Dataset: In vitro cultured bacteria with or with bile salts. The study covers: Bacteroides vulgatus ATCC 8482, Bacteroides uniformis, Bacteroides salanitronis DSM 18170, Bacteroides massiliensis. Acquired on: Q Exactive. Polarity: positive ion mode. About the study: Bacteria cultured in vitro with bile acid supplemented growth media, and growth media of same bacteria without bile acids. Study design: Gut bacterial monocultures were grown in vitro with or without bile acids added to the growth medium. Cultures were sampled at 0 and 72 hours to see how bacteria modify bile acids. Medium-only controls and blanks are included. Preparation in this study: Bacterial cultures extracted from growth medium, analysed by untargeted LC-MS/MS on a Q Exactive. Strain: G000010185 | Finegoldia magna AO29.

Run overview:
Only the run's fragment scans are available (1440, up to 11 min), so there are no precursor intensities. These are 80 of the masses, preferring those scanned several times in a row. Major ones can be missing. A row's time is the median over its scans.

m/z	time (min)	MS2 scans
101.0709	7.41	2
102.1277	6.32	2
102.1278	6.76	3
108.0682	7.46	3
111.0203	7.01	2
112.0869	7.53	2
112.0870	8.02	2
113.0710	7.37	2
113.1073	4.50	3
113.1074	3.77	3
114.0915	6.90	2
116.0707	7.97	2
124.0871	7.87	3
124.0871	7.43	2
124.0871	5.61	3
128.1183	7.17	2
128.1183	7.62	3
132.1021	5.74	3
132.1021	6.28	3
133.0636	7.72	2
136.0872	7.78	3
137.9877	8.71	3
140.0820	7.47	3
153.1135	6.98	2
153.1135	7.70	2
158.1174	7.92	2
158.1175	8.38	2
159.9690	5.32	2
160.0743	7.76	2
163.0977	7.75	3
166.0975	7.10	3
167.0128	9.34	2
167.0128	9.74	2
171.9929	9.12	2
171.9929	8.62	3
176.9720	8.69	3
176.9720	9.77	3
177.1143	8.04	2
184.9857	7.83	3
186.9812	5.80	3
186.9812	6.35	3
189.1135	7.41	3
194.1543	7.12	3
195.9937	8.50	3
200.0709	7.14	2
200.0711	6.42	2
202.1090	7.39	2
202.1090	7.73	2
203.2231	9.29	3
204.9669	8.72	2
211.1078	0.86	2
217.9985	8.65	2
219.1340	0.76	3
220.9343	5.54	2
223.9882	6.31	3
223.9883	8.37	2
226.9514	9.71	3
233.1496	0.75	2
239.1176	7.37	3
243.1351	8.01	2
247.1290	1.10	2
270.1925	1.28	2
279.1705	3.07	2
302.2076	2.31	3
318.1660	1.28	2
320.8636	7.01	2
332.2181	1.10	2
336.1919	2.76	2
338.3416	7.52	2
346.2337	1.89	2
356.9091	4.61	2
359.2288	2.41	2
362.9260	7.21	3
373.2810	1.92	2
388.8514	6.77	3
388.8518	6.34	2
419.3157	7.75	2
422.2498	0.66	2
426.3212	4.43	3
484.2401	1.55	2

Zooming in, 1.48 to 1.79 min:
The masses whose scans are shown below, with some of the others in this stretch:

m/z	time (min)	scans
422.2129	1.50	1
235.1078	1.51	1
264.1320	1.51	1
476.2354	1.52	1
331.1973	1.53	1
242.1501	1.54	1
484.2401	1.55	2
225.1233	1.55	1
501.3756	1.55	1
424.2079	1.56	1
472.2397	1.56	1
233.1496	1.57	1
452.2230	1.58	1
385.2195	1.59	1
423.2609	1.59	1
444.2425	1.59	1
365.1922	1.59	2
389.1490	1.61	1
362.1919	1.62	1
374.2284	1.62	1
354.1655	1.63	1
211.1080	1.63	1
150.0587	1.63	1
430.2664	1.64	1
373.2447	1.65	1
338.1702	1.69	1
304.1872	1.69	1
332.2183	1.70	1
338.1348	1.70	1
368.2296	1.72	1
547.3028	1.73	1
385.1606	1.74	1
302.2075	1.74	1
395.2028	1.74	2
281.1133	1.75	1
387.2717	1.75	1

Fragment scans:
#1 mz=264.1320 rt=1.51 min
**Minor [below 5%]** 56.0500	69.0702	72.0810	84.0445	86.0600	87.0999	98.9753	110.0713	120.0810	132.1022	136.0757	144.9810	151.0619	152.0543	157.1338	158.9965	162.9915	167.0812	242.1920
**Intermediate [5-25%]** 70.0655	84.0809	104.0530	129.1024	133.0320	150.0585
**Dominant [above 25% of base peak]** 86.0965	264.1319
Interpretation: Tentative composition C11H19N3NaO3+. Another ion of the same compound would help confirm this. Estimated probability 0.84.
Fragment ions:
  69.0702: C5H9+
  70.0655: C4H8N+
  72.0810: C4H10N+
  84.0445: C4H6NO+
  84.0809: C5H10N+
  86.0965: C5H12N+
  120.0810: C8H10N+
  129.1024: C6H13N2O+
  264.1319: precursor

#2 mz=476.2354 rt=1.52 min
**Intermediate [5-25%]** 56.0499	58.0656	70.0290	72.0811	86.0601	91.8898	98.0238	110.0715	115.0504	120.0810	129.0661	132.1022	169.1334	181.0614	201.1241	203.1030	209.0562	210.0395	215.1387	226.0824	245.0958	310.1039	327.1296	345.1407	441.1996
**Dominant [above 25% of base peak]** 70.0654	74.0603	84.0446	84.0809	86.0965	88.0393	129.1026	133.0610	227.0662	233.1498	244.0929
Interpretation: C19H34N5O9+; most likely C19H33N5O9 as [M+H]+. No structure assigned. Estimated probability 0.89.
Fragment ions:
  56.0499: C3H6N+
  58.0656: C3H8N+
  70.0290: C3H4NO+
  70.0654: C4H8N+
  72.0811: C4H10N+
  74.0603: C3H8NO+
  84.0446: C4H6NO+
  84.0809: C5H10N+
  86.0601: C4H8NO+
  86.0965: C5H12N+
  88.0393: C3H6NO2+
  98.0238: C4H4NO2+
  110.0715: C5H8N3+
  115.0504: C4H7N2O2+
  120.0810: C8H10N+
  129.0661: C5H9N2O2+
  129.1026: C6H13N2O+
  132.1022: C6H14NO2+
  133.0610: C4H9N2O3+
  169.1334: C9H17N2O+
  181.0614: C8H9N2O3+
  201.1241: C9H17N2O3+
  203.1030: C8H15N2O4+
  209.0562: C9H9N2O4+
  210.0395: C9H8NO5+
  215.1387: C10H19N2O3+
  226.0824: C9H12N3O4+
  227.0662: C9H11N2O5+
  233.1498: C10H21N2O4+
  244.0929: C9H14N3O5+
  327.1296: C13H19N4O6+
  345.1407: C13H21N4O7+
  441.1996: C19H29N4O8+

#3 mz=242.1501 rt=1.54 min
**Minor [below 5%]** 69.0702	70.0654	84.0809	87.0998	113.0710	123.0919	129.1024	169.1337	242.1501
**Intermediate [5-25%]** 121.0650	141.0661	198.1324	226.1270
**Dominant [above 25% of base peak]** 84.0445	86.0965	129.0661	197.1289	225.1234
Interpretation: [M+H]+ of C11H19N3O3; a weak lead is CC(C)CC1NC(=O)C(CCC(N)=O)NC1=O or something close to it. Estimated probability 0.63. Likely class: Carboxylic acids and derivatives.
Fragment ions:
  84.0445: C4H6NO+
  84.0809: C5H10N+
  86.0965: C5H12N+
  121.0650: C8H9O+
  123.0919: C7H11N2+
  129.0661: C5H9N2O2+
  141.0661: C6H9N2O2+
  197.1289: C10H17N2O2+
  225.1234: C11H17N2O3+
  242.1501: precursor

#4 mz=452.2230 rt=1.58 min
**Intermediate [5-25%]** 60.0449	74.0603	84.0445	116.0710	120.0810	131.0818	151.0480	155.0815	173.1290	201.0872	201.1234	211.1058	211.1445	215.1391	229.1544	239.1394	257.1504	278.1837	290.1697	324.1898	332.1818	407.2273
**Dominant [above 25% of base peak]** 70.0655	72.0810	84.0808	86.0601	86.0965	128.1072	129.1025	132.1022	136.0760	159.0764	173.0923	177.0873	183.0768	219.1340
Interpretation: Precursor loses C6H10O5 to 290.1697. By mass alone: 173.1290 C8H17N2O2+, 173.0923 C7H13N2O3+, 159.0764 C6H11N2O3+, 155.0815 C7H11N2O2+, 136.0760 C8H10NO+, 132.1022 C6H14NO2+, 131.0818 C5H11N2O2+, 129.1025 C6H13N2O+, 128.1072 C7H14NO+, 120.0810 C8H10N+, 116.0710 C5H10NO2+, 86.0965 C5H12N+, 86.0601 C4H8NO+, 84.0808 C5H10N+, 84.0445 C4H6NO+, 74.0603 C3H8NO+, 72.0810 C4H10N+, 70.0655 C4H8N+, 60.0449 C2H6NO+.

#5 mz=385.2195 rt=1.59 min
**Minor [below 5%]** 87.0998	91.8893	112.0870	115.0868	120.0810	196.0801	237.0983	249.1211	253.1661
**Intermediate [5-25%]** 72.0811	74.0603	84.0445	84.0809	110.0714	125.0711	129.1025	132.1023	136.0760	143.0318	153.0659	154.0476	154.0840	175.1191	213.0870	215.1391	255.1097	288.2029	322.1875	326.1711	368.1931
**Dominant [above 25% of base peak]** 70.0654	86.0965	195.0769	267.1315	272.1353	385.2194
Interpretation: Tentative composition C16H29N6O5+. Estimated probability 0.85.
Fragment ions:
  70.0654: C4H8N+
  72.0811: C4H10N+
  74.0603: C3H8NO+
  84.0445: C4H6NO+
  84.0809: C5H10N+
  86.0965: C5H12N+
  110.0714: C5H8N3+
  115.0868: C5H11N2O+
  120.0810: C8H10N+
  125.0711: C6H9N2O+
  129.1025: C6H13N2O+
  132.1023: C6H14NO2+
  136.0760: C8H10NO+
  153.0659: C7H9N2O2+
  175.1191: C6H15N4O2+
  195.0769: C9H11N2O3+
  213.0870: C9H13N2O4+
  215.1391: C10H19N2O3+
  237.0983: C10H13N4O3+
  253.1661: C12H21N4O2+
  255.1097: C10H15N4O4+
  272.1353: C10H18N5O4+
  288.2029: C12H26N5O3+
  322.1875: C15H24N5O3+
  326.1711: C15H24N3O5+
  368.1931: C16H26N5O5+
  385.2194: precursor

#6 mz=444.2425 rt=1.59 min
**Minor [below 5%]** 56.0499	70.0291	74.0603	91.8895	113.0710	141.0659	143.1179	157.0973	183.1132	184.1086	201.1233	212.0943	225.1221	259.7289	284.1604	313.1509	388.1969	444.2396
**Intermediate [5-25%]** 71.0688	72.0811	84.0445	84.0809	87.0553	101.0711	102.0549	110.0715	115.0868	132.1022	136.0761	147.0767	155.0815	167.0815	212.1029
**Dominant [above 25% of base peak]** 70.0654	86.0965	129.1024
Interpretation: By mass alone: 167.0815 C8H11N2O2+, 155.0815 C7H11N2O2+, 147.0767 C5H11N2O3+, 136.0761 C8H10NO+, 132.1022 C6H14NO2+, 129.1024 C6H13N2O+, 115.0868 C5H11N2O+, 110.0715 C5H8N3+, 102.0549 C4H8NO2+, 101.0711 C4H9N2O+, 87.0553 C3H7N2O+, 86.0965 C5H12N+, 84.0809 C5H10N+, 84.0445 C4H6NO+, 72.0811 C4H10N+, 70.0654 C4H8N+.

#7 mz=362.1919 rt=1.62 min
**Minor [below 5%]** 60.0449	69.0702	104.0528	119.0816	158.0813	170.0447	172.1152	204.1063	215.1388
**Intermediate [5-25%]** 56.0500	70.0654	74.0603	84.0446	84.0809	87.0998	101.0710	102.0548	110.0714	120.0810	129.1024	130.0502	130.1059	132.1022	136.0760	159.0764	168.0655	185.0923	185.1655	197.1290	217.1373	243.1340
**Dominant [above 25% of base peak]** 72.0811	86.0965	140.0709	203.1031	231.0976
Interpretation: C15H28N3O7+; most likely C15H27N3O7 as [M+H]+. No structure assigned. Estimated probability 0.96. Likely class: Polypeptides.
Fragment ions:
  56.0500: C3H6N+
  70.0654: C4H8N+
  72.0811: C4H10N+
  74.0603: C3H8NO+
  84.0446: C4H6NO+
  84.0809: C5H10N+
  86.0965: C5H12N+
  101.0710: C4H9N2O+
  102.0548: C4H8NO2+
  110.0714: C5H8N3+
  119.0816: C4H11N2O2+
  120.0810: C8H10N+
  129.1024: C6H13N2O+
  130.0502: C5H8NO3+
  132.1022: C6H14NO2+
  136.0760: C8H10NO+
  140.0709: C7H10NO2+
  158.0813: C7H12NO3+
  159.0764: C6H11N2O3+
  168.0655: C8H10NO3+
  185.0923: C8H13N2O3+
  185.1655: C10H21N2O+
  197.1290: C10H17N2O2+
  203.1031: C8H15N2O4+
  215.1388: C10H19N2O3+
  231.0976: C9H15N2O5+
  243.1340: C11H19N2O4+
Possible structures for C15H27N3O7 [M+H]+ (probability):
  25% Thr-Glu-Leu, CC(C)CC(NC(=O)C(CCC(=O)O)NC(=O)C(N)C(C)O)C(=O)O
  9% Thr-Glu-Ile, CCC(C)C(NC(=O)C(CCC(=O)O)NC(=O)C(N)C(C)O)C(=O)O
  66% none of these

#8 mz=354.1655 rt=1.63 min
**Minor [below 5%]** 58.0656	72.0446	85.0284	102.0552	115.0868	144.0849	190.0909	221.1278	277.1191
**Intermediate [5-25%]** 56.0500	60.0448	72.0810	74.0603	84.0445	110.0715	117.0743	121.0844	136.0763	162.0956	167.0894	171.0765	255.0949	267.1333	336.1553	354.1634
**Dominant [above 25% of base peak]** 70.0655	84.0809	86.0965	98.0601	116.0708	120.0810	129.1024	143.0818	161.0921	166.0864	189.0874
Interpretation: [M+H]+ of C16H23N3O6; probably Ser-Thr-Phe, CC(O)C(NC(=O)C(N)CO)C(=O)NC(Cc1ccccc1)C(=O)O or a near isomer. Estimated probability 0.73. Likely class: Polypeptides.
Fragment ions:
  56.0500: C3H6N+
  60.0448: C2H6NO+
  70.0655: C4H8N+
  72.0446: C3H6NO+
  72.0810: C4H10N+
  74.0603: C3H8NO+
  84.0445: C4H6NO+
  84.0809: C5H10N+
  85.0284: C4H5O2+
  86.0965: C5H12N+
  98.0601: C5H8NO+
  102.0552: C4H8NO2+
  110.0715: C5H8N3+
  115.0868: C5H11N2O+
  116.0708: C5H10NO2+
  120.0810: C8H10N+
  129.1024: C6H13N2O+
  136.0763: C8H10NO+
  143.0818: C6H11N2O2+
  161.0921: C6H13N2O3+
  166.0864: C9H12NO2+
  171.0765: C7H11N2O3+
  189.0874: C7H13N2O4+
  221.1278: C12H17N2O2+
  267.1333: C13H19N2O4+
  277.1191: C14H17N2O4+
  336.1553: C16H22N3O5+
  354.1634: precursor

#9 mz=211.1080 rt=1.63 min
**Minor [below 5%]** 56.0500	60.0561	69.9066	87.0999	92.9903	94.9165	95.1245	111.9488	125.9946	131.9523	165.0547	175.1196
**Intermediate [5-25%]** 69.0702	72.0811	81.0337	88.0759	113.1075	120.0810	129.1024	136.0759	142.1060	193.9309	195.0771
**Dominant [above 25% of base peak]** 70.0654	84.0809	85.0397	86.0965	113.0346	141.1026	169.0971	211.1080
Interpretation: Tentative composition C10H15N2O3+. Estimated probability 0.51.
Fragment ions:
  56.0500: C3H6N+
  69.0702: C5H9+
  70.0654: C4H8N+
  72.0811: C4H10N+
  81.0337: C5H5O+
  84.0809: C5H10N+
  85.0397: C3H5N2O+
  86.0965: C5H12N+
  88.0759: C4H10NO+
  113.0346: C4H5N2O2+
  113.1075: C6H13N2+
  120.0810: C8H10N+
  129.1024: C6H13N2O+
  136.0759: C8H10NO+
  141.1026: C7H13N2O+
  165.0547: C9H9O3+
  169.0971: C8H13N2O2+
  195.0771: C9H11N2O3+
  211.1080: precursor

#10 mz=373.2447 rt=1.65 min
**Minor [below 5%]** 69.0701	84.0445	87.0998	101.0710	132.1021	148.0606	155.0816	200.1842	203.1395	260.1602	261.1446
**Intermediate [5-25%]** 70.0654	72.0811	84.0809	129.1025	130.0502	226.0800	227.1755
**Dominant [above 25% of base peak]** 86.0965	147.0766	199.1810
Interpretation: [M+H]+ of C17H32N4O5; a weak lead is Ile-Ile-Gln, CCC(C)C(N)C(=O)NC(C(=O)NC(CCC(N)=O)C(=O)O)C(C)CC or something close to it. Estimated probability 0.52. Likely class: Polypeptides.
Fragment ions:
  70.0654: C4H8N+
  72.0811: C4H10N+
  84.0445: C4H6NO+
  84.0809: C5H10N+
  86.0965: C5H12N+
  129.1025: C6H13N2O+
  130.0502: C5H8NO3+
  147.0766: C5H11N2O3+
  148.0606: C5H10NO4+
  199.1810: C11H23N2O+
  227.1755: C12H23N2O2+
  261.1446: C11H21N2O5+
Possible structures for C17H32N4O5 [M+H]+ (probability):
  12% Ile-Ile-Gln, CCC(C)C(N)C(=O)NC(C(=O)NC(CCC(N)=O)C(=O)O)C(C)CC
  4% Ile-Leu-Gln, CCC(C)C(N)C(=O)NC(CC(C)C)C(=O)NC(CCC(N)=O)C(=O)O
  3% Leu-Leu-Gln, CC(C)CC(N)C(=O)NC(CC(C)C)C(=O)NC(CCC(N)=O)C(=O)O
  81% none of these

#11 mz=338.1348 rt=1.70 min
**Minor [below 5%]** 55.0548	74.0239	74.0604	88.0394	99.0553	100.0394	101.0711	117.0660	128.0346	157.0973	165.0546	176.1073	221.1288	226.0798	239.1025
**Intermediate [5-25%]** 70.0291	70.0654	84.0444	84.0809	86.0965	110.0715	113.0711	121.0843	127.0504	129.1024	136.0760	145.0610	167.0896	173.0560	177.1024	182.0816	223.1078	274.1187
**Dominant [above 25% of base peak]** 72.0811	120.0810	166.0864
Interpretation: [M+H]+ of C15H19N3O6; probably Gly-Asp-Phe, NCC(=O)NC(CC(=O)O)C(=O)NC(Cc1ccccc1)C(=O)O or a near isomer. Estimated probability 0.71. Likely class: Carboxylic acids and derivatives.
Fragment ions:
  70.0291: C3H4NO+
  70.0654: C4H8N+
  72.0811: C4H10N+
  74.0604: C3H8NO+
  84.0444: C4H6NO+
  84.0809: C5H10N+
  86.0965: C5H12N+
  99.0553: C4H7N2O+
  110.0715: C5H8N3+
  113.0711: C5H9N2O+
  120.0810: C8H10N+
  127.0504: C5H7N2O2+
  129.1024: C6H13N2O+
  136.0760: C8H10NO+
  145.0610: C5H9N2O3+
  157.0973: C7H13N2O2+
  165.0546: C9H9O3+
  166.0864: C9H12NO2+
  173.0560: C6H9N2O4+
  177.1024: C10H13N2O+
  182.0816: C9H12NO3+
  223.1078: C11H15N2O3+
  239.1025: C11H15N2O4+
  274.1187: C14H16N3O3+

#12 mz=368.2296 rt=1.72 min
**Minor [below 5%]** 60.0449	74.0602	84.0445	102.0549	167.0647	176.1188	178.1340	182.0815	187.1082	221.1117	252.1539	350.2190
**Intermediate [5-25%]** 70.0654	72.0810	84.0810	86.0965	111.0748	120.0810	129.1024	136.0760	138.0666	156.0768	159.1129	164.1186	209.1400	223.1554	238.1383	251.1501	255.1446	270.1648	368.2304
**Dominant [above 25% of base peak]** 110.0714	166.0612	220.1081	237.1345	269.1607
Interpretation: [M+H]+ of C17H29N5O4; a weak lead is CC(C)CC(NC(=O)C(Cc1cnc[nH]1)NC(=O)C(N)C(C)C)C(=O)O or something close to it. Estimated probability 0.52. Likely class: Polypeptides.
Fragment ions:
  70.0654: C4H8N+
  72.0810: C4H10N+
  84.0810: C5H10N+
  86.0965: C5H12N+
  110.0714: C5H8N3+
  120.0810: C8H10N+
  129.1024: C6H13N2O+
  136.0760: C8H10NO+
  138.0666: C6H8N3O+
  156.0768: C6H10N3O2+
  159.1129: C7H15N2O2+
  164.1186: C9H14N3+
  166.0612: C7H8N3O2+
  209.1400: C10H17N4O+
  220.1081: C11H14N3O2+
  223.1554: C11H19N4O+
  237.1345: C11H17N4O2+
  251.1501: C12H19N4O2+
  255.1446: C11H19N4O3+
  269.1607: C12H21N4O3+
  368.2304: precursor
Possible structures for C17H29N5O4 [M+H]+ (probability):
  12% CCC(C)C(NC(=O)C(Cc1cnc[nH]1)NC(=O)C(N)C(C)C)C(=O)O
  12% CC(C)CC(NC(=O)C(Cc1cnc[nH]1)NC(=O)C(N)C(C)C)C(=O)O
  76% none of these

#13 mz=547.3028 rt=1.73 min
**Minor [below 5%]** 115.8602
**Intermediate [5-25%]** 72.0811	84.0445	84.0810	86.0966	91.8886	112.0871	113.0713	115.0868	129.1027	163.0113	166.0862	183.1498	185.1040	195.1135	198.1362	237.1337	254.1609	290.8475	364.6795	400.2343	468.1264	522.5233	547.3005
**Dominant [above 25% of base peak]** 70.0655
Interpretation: By mass alone: 129.1027 C6H13N2O+, 115.0868 C5H11N2O+, 113.0713 C5H9N2O+, 112.0871 C5H10N3+, 86.0966 C5H12N+, 84.0810 C5H10N+, 84.0445 C4H6NO+, 72.0811 C4H10N+, 70.0655 C4H8N+.

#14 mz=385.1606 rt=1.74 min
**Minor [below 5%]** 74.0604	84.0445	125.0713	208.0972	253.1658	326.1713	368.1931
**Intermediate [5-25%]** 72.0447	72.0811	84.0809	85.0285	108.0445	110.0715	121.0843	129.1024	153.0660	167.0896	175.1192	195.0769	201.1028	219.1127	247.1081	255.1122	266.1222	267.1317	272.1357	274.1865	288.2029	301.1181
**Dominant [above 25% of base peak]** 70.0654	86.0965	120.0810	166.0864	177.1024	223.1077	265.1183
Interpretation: C17H25N2O8+; most likely C17H24N2O8 as [M+H]+. No structure assigned. Estimated probability 0.99. Likely class: Carboxylic acids and derivatives.
Fragment ions:
  70.0654: C4H8N+
  72.0447: C3H6NO+
  72.0811: C4H10N+
  74.0604: C3H8NO+
  84.0445: C4H6NO+
  84.0809: C5H10N+
  85.0285: C4H5O2+
  86.0965: C5H12N+
  108.0445: C6H6NO+
  120.0810: C8H10N+
  125.0713: C6H9N2O+
  129.1024: C6H13N2O+
  153.0660: C7H9N2O2+
  166.0864: C9H12NO2+
  177.1024: C10H13N2O+
  195.0769: C9H11N2O3+
  201.1028: C12H13N2O+
  208.0972: C11H14NO3+
  219.1127: C12H15N2O2+
  223.1077: C11H15N2O3+
  247.1081: C13H15N2O3+
  255.1122: C15H15N2O2+
  265.1183: C13H17N2O4+
  301.1181: C16H17N2O4+
Possible structures for C17H24N2O8 [M+H]+ (probability):
  15% O=C(CNC1OC(CO)C(O)C(O)C1O)NC(Cc1ccccc1)C(=O)O (in silico)
  3% NCC(=O)NC(Cc1ccccc1)C(=O)OC1OC(CO)C(O)C(O)C1O (in silico)
  82% none of these

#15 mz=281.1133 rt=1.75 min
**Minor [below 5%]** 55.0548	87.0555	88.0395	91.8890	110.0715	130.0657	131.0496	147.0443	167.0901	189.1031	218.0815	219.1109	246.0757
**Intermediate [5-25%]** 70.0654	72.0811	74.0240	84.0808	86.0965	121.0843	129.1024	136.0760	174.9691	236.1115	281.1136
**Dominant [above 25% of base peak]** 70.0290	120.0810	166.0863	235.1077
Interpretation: [M+H]+ of C13H16N2O5; probably Asp-Phe, NC(CC(=O)O)C(=O)NC(Cc1ccccc1)C(=O)O or a near isomer. Estimated probability 0.71. Likely class: Carboxylic acids and derivatives.
Fragment ions:
  70.0290: C3H4NO+
  70.0654: C4H8N+
  72.0811: C4H10N+
  74.0240: C2H4NO2+
  84.0808: C5H10N+
  86.0965: C5H12N+
  120.0810: C8H10N+
  129.1024: C6H13N2O+
  136.0760: C8H10NO+
  166.0863: C9H12NO2+
  189.1031: C11H13N2O+
  235.1077: C12H15N2O3+
  281.1136: precursor

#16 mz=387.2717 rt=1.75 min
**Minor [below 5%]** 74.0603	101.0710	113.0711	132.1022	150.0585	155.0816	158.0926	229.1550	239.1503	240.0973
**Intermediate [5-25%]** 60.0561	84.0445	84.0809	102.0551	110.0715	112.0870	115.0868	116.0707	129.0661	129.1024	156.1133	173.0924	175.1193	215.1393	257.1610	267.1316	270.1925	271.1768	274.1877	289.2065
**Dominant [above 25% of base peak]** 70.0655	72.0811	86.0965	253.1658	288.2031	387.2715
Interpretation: [M+H]+ of C17H34N6O4; a weak lead is Ile-Arg-Val, CCC(C)C(N)C(=O)NC(CCCN=C(N)N)C(=O)NC(C(=O)O)C(C)C or something close to it. Estimated probability 0.50. Likely class: Polypeptides.
Fragment ions:
  70.0655: C4H8N+
  72.0811: C4H10N+
  74.0603: C3H8NO+
  84.0445: C4H6NO+
  84.0809: C5H10N+
  86.0965: C5H12N+
  101.0710: C4H9N2O+
  102.0551: C4H8NO2+
  110.0715: C5H8N3+
  112.0870: C5H10N3+
  113.0711: C5H9N2O+
  115.0868: C5H11N2O+
  116.0707: C5H10NO2+
  129.0661: C5H9N2O2+
  129.1024: C6H13N2O+
  132.1022: C6H14NO2+
  155.0816: C7H11N2O2+
  156.1133: C7H14N3O+
  158.0926: C6H12N3O2+
  173.0924: C7H13N2O3+
  175.1193: C6H15N4O2+
  215.1393: C10H19N2O3+
  229.1550: C11H21N2O3+
  239.1503: C11H19N4O2+
  253.1658: C12H21N4O2+
  257.1610: C11H21N4O3+
  270.1925: C12H24N5O2+
  271.1768: C12H23N4O3+
  274.1877: C11H24N5O3+
  288.2031: C12H26N5O3+
  387.2715: precursor

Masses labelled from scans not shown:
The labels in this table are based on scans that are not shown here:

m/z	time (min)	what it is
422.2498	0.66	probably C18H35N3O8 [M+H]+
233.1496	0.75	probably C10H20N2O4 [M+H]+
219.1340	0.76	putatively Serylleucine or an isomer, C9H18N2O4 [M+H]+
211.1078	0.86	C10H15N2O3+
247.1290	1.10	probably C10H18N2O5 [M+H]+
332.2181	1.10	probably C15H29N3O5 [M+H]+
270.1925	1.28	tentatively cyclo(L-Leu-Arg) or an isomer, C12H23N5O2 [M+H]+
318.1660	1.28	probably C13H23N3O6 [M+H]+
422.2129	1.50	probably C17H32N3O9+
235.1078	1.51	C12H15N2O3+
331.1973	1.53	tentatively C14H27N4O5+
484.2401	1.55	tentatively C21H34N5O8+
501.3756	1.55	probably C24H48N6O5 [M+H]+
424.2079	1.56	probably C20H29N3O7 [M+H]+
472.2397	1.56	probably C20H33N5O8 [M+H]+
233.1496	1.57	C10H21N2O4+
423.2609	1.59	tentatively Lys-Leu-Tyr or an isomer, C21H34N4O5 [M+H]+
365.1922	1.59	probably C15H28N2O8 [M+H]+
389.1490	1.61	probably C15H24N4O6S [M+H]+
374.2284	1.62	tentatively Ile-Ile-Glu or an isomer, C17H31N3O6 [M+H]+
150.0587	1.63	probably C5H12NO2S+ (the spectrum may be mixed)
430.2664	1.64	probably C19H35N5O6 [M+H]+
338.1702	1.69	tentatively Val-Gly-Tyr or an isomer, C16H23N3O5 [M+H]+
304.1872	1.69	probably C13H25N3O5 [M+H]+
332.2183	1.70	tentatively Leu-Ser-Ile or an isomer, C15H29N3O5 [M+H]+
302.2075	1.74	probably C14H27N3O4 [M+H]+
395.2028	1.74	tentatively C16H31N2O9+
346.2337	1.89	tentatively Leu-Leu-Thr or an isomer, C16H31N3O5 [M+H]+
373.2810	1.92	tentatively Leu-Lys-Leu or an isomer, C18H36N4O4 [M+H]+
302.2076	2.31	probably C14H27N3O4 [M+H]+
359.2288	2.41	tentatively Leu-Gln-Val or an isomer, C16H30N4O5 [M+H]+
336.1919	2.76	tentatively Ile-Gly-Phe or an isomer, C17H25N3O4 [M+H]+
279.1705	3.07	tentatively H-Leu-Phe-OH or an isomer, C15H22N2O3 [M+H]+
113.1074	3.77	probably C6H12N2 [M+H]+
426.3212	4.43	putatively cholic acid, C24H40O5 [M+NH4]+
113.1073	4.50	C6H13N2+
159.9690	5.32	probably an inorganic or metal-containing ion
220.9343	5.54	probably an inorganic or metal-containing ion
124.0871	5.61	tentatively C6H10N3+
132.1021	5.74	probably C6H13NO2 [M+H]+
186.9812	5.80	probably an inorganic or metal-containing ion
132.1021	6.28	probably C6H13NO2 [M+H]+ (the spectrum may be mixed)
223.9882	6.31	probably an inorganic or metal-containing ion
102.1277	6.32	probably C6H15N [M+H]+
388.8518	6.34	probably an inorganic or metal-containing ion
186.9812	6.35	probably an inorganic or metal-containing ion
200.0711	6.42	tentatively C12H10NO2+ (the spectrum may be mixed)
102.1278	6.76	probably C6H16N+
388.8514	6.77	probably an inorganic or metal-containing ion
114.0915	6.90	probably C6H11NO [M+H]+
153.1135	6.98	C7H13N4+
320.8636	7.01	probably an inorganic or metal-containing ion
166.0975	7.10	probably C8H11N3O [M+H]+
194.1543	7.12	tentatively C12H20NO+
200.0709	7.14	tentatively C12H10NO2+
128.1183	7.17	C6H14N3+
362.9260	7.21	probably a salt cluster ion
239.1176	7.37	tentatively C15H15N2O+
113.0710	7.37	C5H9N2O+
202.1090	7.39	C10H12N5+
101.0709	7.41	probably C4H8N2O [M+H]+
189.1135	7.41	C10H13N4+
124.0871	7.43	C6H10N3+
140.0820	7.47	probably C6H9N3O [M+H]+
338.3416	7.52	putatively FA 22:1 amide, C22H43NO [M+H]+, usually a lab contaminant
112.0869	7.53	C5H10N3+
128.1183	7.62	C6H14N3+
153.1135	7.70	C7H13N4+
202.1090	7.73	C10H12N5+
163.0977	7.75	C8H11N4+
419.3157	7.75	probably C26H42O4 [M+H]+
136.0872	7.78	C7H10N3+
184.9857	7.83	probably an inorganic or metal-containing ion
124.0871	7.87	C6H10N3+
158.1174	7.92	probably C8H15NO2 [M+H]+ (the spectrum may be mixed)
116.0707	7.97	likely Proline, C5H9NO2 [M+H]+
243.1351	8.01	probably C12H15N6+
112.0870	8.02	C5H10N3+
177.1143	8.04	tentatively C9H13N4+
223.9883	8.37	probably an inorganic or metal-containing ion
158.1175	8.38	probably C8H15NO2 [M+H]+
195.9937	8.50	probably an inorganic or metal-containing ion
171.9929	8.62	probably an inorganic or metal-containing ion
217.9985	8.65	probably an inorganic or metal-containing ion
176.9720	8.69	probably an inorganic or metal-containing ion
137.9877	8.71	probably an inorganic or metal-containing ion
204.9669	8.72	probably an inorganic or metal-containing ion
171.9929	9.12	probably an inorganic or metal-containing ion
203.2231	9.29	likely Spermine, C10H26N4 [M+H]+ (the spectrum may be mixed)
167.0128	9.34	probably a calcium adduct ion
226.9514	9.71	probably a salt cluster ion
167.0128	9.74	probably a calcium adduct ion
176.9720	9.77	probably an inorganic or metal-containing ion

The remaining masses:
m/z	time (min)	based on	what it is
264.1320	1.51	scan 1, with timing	probably [M+Na]+ of the molecule that gives 242.1501 (tentatively CC(C)CC1NC(=O)C(CCC(N)=O)NC1=O or an isomer)
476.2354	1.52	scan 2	probably C19H33N5O9 [M+H]+
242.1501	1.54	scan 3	tentatively CC(C)CC1NC(=O)C(CCC(N)=O)NC1=O or an isomer, C11H19N3O3 [M+H]+
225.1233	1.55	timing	probably [M+H-NH3]+ of the molecule that gives 242.1501 (tentatively CC(C)CC1NC(=O)C(CCC(N)=O)NC1=O or an isomer)
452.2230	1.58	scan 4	unknown
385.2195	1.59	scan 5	tentatively C16H29N6O5+
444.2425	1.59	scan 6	unknown
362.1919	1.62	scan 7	probably C15H27N3O7 [M+H]+
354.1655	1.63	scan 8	likely Ser-Thr-Phe or an isomer, C16H23N3O6 [M+H]+
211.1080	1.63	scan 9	tentatively C10H15N2O3+
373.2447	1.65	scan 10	tentatively Ile-Ile-Gln or an isomer, C17H32N4O5 [M+H]+
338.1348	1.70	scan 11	likely Gly-Asp-Phe or an isomer, C15H19N3O6 [M+H]+
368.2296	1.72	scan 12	tentatively CC(C)CC(NC(=O)C(Cc1cnc[nH]1)NC(=O)C(N)C(C)C)C(=O)O or an isomer, C17H29N5O4 [M+H]+
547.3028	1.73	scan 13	unknown
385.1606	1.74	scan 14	probably C17H24N2O8 [M+H]+
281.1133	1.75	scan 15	likely Asp-Phe or an isomer, C13H16N2O5 [M+H]+
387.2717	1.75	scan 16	tentatively Ile-Arg-Val or an isomer, C17H34N6O4 [M+H]+
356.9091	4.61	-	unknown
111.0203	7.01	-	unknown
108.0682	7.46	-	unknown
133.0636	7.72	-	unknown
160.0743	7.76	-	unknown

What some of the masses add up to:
- At 1.54 min, 3 masses probably come from one molecule, tentatively CC(C)CC1NC(=O)C(CCC(N)=O)NC1=O or an isomer (C11H19N3O3): 242.1501 [M+H]+, 264.1320 [M+Na]+ and 225.1233 [M+H-NH3]+.